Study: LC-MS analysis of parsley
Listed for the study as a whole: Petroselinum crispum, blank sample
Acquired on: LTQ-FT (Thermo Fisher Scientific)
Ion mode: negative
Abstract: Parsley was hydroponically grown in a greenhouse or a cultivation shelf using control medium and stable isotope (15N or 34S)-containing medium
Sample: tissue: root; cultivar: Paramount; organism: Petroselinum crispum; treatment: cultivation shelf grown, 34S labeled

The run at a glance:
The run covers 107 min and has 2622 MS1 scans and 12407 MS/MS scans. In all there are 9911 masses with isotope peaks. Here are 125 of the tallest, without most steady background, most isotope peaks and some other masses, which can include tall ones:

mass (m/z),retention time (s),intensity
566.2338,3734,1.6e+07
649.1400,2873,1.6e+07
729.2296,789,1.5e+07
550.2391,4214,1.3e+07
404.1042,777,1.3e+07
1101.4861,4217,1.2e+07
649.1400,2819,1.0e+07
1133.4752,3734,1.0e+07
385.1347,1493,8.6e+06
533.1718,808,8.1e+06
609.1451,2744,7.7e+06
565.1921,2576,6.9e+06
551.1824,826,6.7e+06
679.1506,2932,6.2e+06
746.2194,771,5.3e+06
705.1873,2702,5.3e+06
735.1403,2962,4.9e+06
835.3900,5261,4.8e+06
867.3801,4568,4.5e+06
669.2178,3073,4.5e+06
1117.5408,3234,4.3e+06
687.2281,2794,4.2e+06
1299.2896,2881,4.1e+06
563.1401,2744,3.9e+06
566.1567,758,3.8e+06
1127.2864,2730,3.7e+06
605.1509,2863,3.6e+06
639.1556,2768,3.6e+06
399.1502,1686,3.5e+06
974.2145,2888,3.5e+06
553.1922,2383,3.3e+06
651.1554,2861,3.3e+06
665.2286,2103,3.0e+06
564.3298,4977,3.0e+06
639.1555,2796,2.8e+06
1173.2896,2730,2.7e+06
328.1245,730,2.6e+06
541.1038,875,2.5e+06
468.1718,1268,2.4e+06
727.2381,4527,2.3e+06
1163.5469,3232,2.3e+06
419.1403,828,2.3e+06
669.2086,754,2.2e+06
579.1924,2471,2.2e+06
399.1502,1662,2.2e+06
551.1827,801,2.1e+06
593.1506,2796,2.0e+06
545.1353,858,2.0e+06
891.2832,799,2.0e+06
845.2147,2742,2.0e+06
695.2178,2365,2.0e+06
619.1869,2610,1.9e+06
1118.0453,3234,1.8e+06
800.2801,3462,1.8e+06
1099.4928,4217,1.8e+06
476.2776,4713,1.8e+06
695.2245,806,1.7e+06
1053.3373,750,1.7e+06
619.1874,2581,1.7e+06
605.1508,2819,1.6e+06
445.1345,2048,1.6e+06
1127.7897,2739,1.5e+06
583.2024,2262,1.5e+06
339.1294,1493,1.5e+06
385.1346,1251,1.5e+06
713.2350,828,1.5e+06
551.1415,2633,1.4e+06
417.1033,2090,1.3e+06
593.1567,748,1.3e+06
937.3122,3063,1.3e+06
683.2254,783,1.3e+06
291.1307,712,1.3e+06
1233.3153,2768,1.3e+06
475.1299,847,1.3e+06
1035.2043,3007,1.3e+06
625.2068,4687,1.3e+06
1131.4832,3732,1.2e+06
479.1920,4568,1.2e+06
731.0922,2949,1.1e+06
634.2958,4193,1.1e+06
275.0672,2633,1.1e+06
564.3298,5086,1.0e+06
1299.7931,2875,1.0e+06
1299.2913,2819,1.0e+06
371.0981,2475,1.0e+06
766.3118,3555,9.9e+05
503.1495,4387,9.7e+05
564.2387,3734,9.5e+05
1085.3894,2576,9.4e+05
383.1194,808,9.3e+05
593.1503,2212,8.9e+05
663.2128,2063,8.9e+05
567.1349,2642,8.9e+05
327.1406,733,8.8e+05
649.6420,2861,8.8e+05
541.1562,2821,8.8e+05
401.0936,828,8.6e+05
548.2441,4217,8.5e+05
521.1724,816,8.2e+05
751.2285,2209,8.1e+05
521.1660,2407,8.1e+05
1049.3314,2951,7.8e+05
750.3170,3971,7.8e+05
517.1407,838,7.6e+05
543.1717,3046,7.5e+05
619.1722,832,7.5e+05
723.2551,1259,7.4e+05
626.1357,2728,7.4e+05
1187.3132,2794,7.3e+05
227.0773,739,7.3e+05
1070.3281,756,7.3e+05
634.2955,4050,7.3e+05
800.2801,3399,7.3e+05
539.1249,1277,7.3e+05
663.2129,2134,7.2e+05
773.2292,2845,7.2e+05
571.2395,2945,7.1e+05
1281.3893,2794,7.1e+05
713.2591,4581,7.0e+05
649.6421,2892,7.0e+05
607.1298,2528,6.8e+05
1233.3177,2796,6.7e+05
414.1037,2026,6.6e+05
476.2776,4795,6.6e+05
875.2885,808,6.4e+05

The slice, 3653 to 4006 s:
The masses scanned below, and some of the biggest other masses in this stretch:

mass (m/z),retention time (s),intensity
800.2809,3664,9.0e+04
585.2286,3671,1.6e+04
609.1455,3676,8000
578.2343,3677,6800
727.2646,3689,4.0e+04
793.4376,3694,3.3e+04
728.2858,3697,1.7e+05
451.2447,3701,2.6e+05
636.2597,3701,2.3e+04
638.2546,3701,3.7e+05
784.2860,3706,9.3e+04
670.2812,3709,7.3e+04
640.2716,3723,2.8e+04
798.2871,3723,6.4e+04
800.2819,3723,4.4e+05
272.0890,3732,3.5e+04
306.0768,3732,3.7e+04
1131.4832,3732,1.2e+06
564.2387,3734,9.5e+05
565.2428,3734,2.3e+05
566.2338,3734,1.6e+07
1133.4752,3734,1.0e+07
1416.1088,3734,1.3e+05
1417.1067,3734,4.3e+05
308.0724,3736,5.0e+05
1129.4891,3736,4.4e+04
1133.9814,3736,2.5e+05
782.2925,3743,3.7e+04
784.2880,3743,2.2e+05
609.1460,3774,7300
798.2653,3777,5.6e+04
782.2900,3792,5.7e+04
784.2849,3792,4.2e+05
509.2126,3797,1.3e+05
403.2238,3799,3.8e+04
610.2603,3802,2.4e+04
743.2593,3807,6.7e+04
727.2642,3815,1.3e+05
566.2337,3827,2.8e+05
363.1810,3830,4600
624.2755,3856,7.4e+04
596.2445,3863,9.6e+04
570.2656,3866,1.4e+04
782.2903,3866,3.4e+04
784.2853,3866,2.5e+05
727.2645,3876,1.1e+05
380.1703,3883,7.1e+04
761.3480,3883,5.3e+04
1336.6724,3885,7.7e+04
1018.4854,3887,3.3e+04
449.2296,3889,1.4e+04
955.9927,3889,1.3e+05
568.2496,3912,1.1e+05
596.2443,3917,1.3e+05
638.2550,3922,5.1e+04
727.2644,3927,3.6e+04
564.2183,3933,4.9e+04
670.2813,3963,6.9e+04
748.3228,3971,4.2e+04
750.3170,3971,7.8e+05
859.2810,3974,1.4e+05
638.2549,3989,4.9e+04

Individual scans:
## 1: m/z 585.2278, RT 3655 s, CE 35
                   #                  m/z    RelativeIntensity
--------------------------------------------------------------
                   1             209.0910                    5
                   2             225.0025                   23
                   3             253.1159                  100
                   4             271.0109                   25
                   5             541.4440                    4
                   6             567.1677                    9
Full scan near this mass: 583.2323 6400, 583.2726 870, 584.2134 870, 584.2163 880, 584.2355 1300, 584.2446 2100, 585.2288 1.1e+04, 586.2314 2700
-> Tentative formulas, best first: C21H37N4O15-, score 0.10. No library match.

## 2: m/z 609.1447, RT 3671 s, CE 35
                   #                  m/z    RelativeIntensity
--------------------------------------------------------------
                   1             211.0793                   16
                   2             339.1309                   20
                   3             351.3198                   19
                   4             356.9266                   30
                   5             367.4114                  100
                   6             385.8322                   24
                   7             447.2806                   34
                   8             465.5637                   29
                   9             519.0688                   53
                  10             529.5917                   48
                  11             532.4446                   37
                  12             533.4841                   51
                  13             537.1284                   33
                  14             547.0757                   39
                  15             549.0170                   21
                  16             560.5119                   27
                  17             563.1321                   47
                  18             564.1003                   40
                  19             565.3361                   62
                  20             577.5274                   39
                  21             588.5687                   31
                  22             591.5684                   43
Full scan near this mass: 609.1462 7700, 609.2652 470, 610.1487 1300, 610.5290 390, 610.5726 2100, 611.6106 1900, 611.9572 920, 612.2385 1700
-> Best ion formula, uncertain: C27H29O16-. Much of the strong signal is not assigned to this ion.

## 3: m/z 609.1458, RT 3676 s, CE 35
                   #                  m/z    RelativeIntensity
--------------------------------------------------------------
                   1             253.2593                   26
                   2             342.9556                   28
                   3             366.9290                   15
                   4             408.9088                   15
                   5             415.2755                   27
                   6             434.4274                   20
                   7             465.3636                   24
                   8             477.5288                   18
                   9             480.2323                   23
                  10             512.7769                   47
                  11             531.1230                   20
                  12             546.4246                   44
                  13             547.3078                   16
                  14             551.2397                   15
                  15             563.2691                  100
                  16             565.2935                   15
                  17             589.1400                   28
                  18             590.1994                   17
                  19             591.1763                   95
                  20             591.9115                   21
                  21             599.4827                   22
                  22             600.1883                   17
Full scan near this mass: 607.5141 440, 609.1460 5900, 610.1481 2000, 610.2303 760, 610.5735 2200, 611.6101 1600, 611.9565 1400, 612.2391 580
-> Best ion formula, uncertain: C27H29O16-. Much of the strong signal is not assigned to this ion.

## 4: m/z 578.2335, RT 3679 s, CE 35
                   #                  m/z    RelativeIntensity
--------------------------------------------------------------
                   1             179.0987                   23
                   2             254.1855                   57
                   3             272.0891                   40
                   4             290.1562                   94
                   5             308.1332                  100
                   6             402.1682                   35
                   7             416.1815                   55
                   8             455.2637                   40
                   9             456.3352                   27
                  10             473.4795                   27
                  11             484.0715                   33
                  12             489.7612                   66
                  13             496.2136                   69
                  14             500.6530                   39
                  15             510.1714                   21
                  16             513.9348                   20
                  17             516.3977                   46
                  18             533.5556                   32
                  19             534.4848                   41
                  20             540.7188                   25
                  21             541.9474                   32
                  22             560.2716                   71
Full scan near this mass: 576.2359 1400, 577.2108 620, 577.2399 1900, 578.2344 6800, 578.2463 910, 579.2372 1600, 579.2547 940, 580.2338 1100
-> Losses from the precursor: C5H8 to 510.1714, C6H10O5 to 416.1815. No formula scored well. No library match.

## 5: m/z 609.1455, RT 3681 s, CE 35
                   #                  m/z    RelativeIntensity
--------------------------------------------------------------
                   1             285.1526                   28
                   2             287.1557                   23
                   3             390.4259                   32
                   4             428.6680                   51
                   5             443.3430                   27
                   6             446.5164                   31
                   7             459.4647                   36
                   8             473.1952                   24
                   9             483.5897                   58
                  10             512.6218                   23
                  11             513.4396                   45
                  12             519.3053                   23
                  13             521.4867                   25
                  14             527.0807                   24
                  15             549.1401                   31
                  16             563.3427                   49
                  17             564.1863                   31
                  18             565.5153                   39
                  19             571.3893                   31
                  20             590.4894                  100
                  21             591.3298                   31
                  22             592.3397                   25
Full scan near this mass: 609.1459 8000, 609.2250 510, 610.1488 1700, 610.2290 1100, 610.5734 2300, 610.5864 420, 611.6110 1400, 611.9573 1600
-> Best ion formula, uncertain: C27H29O16-. Much of the strong signal is not assigned to this ion.

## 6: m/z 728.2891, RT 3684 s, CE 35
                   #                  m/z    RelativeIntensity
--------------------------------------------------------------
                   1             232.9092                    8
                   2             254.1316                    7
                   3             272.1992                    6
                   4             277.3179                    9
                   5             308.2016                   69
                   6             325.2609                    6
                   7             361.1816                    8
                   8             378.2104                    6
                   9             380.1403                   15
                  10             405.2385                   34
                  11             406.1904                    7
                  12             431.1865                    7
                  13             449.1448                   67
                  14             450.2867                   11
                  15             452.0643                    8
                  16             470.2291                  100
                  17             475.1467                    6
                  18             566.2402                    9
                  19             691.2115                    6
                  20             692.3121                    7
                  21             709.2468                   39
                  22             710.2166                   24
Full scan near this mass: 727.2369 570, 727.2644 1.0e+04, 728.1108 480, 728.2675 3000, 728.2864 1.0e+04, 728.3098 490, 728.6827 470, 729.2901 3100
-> No formula scored well. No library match.

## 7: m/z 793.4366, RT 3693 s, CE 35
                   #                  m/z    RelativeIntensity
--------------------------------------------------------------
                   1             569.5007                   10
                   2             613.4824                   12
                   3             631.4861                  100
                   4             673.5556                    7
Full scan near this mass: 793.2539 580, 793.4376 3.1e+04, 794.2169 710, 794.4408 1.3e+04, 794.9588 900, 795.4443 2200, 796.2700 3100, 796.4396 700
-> The ion is C42H65O14-. This scan alone may not settle the call. Much of the strong signal is not assigned to this ion.

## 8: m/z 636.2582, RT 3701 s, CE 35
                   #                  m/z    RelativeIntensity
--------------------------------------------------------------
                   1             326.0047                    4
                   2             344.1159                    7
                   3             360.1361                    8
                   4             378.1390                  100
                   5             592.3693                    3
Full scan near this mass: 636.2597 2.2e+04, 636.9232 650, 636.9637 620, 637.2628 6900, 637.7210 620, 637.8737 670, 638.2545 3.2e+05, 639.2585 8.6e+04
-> Best ion formula, uncertain: C33H39ClN5O6-.
Structure candidates for C32H38ClN5O4 [M+HCOO]-, most likely first: 0.46 CC(C)Oc1ccc(C(=O)NC(CNC(=O)CN(C)C)Cc2ccc(-c3cn4cccc(C(C)O)c4n3)cc2)cc1Cl; 0.54 something else
Peak assignments: 378.1390 C22H21ClN3O-

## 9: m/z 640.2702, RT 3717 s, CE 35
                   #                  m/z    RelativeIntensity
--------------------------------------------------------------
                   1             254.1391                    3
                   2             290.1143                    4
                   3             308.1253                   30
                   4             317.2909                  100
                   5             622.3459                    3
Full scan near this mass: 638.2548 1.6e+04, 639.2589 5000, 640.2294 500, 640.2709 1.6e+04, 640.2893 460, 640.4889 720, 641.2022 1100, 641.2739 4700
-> Tentative formulas, best first: C36H41F3NO4S-, score 0.19. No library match.

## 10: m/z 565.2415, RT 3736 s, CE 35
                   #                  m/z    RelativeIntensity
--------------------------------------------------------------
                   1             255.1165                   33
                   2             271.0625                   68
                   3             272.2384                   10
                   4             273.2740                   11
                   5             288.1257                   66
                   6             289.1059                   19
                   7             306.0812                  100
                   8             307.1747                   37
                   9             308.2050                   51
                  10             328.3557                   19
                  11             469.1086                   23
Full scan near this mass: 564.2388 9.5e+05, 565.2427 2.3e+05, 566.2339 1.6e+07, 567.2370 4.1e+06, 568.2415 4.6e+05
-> Tentative formulas, best first: C28H41N2O6S2-, score 0.23. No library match.

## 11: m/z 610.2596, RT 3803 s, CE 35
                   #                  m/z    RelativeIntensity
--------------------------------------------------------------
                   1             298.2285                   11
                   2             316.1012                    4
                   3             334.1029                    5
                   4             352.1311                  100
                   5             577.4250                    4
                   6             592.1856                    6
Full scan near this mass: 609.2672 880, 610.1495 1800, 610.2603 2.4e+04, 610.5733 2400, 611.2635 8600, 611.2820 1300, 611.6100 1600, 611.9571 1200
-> Tentative formulas, best first: C32H40N3O7S-, score 0.21. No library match.

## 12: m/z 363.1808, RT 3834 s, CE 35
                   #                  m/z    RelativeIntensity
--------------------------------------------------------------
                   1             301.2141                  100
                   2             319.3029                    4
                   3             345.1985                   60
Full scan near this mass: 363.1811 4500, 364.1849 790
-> The ion is C20H27O6-. This scan alone may not settle the call. Much of the strong signal is not assigned to this ion.

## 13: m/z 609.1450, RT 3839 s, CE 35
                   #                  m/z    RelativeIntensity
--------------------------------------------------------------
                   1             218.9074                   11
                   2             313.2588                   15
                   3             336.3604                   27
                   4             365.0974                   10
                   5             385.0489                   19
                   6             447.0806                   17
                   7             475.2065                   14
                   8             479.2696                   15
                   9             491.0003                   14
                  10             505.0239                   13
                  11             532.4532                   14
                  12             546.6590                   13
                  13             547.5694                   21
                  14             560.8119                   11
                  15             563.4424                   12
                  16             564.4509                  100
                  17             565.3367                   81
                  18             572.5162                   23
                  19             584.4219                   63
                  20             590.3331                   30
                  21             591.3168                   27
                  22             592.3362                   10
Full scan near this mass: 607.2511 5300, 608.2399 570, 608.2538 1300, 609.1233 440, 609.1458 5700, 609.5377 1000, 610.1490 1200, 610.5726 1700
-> Best ion formula, uncertain: C27H29O16-. Much of the strong signal is not assigned to this ion.

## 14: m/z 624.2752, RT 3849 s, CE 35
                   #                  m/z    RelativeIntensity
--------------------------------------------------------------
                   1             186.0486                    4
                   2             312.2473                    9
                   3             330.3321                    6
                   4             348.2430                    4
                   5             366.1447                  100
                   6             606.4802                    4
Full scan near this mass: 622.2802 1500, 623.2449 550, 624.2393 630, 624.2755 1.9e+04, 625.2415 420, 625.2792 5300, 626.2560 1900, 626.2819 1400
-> Tentative formulas, best first: C33H42N3O7S-, score 0.15. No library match.

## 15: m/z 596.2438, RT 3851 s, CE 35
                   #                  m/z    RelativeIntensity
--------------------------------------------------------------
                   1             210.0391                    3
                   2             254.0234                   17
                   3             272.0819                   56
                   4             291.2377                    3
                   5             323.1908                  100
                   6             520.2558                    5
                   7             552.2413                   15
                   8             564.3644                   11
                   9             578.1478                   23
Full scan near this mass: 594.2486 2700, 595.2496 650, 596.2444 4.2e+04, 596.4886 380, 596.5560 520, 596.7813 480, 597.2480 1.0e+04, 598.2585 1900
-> Tentative formulas, best first: C31H38N3O7S-, score 0.10. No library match.

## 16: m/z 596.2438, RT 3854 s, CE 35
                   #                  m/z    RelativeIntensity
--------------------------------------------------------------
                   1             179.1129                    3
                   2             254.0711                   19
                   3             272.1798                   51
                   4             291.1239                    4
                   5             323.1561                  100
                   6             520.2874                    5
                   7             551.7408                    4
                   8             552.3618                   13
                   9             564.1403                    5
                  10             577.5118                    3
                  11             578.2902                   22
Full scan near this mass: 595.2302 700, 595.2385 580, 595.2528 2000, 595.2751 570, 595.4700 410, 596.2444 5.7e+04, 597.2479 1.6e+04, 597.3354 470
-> Tentative formulas, best first: C31H38N3O7S-, score 0.10. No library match.

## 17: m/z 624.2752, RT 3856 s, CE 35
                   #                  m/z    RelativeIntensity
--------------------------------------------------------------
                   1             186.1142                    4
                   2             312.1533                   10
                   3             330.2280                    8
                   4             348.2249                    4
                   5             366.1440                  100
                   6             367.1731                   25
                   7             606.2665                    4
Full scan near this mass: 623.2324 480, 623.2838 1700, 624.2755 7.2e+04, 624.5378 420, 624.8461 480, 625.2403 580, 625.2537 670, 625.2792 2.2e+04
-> Tentative formulas, best first: C33H42N3O7S-, score 0.25. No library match.

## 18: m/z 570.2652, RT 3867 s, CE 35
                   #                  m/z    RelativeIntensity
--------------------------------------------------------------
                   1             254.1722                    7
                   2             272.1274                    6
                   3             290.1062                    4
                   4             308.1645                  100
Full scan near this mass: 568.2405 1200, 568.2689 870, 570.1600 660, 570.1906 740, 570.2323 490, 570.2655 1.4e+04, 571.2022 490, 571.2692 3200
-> Tentative formulas, best first: C26H40N3O11-, score 0.10. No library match.

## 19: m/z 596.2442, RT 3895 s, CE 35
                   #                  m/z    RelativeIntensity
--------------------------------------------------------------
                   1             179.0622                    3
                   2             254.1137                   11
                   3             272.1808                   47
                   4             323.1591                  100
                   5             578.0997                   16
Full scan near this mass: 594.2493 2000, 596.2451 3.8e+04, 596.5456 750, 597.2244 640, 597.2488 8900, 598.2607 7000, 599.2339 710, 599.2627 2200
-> No formula scored well. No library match.

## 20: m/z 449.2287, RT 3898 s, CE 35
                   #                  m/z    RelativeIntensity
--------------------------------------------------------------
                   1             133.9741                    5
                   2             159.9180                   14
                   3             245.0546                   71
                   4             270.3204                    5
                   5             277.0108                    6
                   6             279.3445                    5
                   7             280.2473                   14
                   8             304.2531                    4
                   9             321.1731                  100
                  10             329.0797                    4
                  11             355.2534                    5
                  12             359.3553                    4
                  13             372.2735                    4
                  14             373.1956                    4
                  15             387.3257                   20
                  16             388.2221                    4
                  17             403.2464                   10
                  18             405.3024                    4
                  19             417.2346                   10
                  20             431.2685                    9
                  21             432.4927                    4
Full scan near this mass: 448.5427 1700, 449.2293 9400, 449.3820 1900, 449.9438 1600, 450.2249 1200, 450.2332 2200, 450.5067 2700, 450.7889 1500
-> Tentative formulas, best first: C23H33N2O7-, score 0.18. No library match.

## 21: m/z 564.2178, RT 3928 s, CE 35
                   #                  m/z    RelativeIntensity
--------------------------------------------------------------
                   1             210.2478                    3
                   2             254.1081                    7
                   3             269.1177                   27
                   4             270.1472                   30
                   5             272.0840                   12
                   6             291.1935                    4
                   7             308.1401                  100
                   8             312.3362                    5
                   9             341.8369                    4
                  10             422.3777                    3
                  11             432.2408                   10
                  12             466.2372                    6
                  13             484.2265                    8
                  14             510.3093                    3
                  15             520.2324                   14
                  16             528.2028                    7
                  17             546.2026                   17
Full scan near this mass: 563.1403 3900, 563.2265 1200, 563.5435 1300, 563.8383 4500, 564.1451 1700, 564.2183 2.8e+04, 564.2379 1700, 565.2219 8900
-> Tentative formulas, best first: C31H35NO7P-, score 0.13. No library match.

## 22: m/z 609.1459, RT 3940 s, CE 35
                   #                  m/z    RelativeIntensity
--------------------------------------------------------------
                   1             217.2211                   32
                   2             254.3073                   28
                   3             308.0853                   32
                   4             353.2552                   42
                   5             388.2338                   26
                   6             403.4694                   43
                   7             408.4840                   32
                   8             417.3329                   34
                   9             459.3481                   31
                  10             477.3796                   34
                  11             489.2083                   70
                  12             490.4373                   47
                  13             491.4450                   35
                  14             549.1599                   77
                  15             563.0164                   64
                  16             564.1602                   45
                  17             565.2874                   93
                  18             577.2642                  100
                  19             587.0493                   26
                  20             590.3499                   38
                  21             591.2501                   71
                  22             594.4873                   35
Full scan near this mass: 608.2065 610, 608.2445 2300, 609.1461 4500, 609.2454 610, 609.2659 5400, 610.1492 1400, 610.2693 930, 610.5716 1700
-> Best ion formula, uncertain: C27H29O16-. Much of the strong signal is not assigned to this ion. The spectrum may be mixed.

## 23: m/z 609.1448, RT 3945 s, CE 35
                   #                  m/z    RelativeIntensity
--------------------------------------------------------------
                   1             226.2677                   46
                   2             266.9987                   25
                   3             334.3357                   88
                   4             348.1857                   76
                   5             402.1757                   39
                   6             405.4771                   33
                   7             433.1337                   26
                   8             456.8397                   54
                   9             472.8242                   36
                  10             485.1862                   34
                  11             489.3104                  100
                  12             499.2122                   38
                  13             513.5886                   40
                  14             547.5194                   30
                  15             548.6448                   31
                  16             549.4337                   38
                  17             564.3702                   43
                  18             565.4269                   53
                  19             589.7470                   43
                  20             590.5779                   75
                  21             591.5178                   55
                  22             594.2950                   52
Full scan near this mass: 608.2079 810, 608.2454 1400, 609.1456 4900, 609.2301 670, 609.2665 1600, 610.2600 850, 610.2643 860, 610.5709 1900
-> The ion is C27H29O16-. This scan alone may not settle the call. Much of the strong signal is not assigned to this ion.

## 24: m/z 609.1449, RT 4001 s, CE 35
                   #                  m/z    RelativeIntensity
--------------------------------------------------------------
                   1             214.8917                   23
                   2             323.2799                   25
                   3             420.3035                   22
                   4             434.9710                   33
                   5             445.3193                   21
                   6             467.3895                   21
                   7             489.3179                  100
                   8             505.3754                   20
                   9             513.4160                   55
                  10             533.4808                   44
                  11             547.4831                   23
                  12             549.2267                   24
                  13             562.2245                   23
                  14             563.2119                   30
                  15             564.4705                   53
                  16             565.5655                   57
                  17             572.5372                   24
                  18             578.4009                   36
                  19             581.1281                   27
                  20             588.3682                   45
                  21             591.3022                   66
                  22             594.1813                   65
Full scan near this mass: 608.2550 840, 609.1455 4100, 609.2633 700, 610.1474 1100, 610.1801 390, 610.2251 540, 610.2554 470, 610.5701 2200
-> Best ion formula, uncertain: C27H29O16-. Much of the strong signal is not assigned to this ion.

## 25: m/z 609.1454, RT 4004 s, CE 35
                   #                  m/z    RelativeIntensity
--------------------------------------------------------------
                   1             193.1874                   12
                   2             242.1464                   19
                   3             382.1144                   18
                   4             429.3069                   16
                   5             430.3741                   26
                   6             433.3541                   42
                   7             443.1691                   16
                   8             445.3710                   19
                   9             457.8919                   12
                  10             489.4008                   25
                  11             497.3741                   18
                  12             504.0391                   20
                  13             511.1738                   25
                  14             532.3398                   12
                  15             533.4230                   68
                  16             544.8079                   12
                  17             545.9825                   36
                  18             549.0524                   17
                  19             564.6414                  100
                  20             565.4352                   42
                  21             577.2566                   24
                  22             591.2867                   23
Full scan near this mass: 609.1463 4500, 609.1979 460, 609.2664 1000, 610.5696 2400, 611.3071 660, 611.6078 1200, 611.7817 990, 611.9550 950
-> Best ion formula, uncertain: C27H29O16-. Much of the strong signal is not assigned to this ion.

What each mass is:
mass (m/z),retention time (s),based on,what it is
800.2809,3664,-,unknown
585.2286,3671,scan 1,unknown
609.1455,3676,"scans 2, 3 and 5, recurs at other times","tentatively C27H29O16- (the spectrum may be mixed) (perhaps background, or a peak's tail)"
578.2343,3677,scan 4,unknown
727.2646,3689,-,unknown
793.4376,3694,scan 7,probably C42H65O14- (the spectrum may be mixed)
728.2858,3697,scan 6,unknown
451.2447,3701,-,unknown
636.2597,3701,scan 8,tentatively C33H39ClN5O6-
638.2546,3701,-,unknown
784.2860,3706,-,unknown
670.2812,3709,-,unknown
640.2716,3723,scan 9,unknown
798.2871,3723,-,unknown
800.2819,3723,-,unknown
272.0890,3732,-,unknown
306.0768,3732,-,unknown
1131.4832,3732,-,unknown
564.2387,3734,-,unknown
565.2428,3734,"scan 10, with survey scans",probably an isotope peak of 564.2387
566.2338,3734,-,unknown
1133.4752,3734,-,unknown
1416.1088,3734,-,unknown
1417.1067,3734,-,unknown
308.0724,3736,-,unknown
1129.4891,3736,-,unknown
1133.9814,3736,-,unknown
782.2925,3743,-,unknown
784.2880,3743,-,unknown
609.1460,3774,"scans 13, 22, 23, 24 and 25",tentatively C27H29O16- (the spectrum may be mixed)
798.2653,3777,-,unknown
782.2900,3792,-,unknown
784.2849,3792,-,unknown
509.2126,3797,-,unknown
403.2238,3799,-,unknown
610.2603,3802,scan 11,unknown
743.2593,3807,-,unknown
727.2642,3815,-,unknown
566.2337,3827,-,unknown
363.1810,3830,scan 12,probably C20H27O6- (the spectrum may be mixed)
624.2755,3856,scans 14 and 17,unknown
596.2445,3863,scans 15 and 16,unknown
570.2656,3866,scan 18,unknown
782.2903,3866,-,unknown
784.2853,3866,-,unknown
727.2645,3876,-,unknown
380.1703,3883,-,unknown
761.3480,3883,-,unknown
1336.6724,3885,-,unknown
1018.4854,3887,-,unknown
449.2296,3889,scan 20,unknown
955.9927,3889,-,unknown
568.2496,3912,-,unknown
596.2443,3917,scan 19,unknown
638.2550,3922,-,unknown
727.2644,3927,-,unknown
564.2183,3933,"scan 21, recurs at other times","unknown (perhaps background, or a peak's tail)"
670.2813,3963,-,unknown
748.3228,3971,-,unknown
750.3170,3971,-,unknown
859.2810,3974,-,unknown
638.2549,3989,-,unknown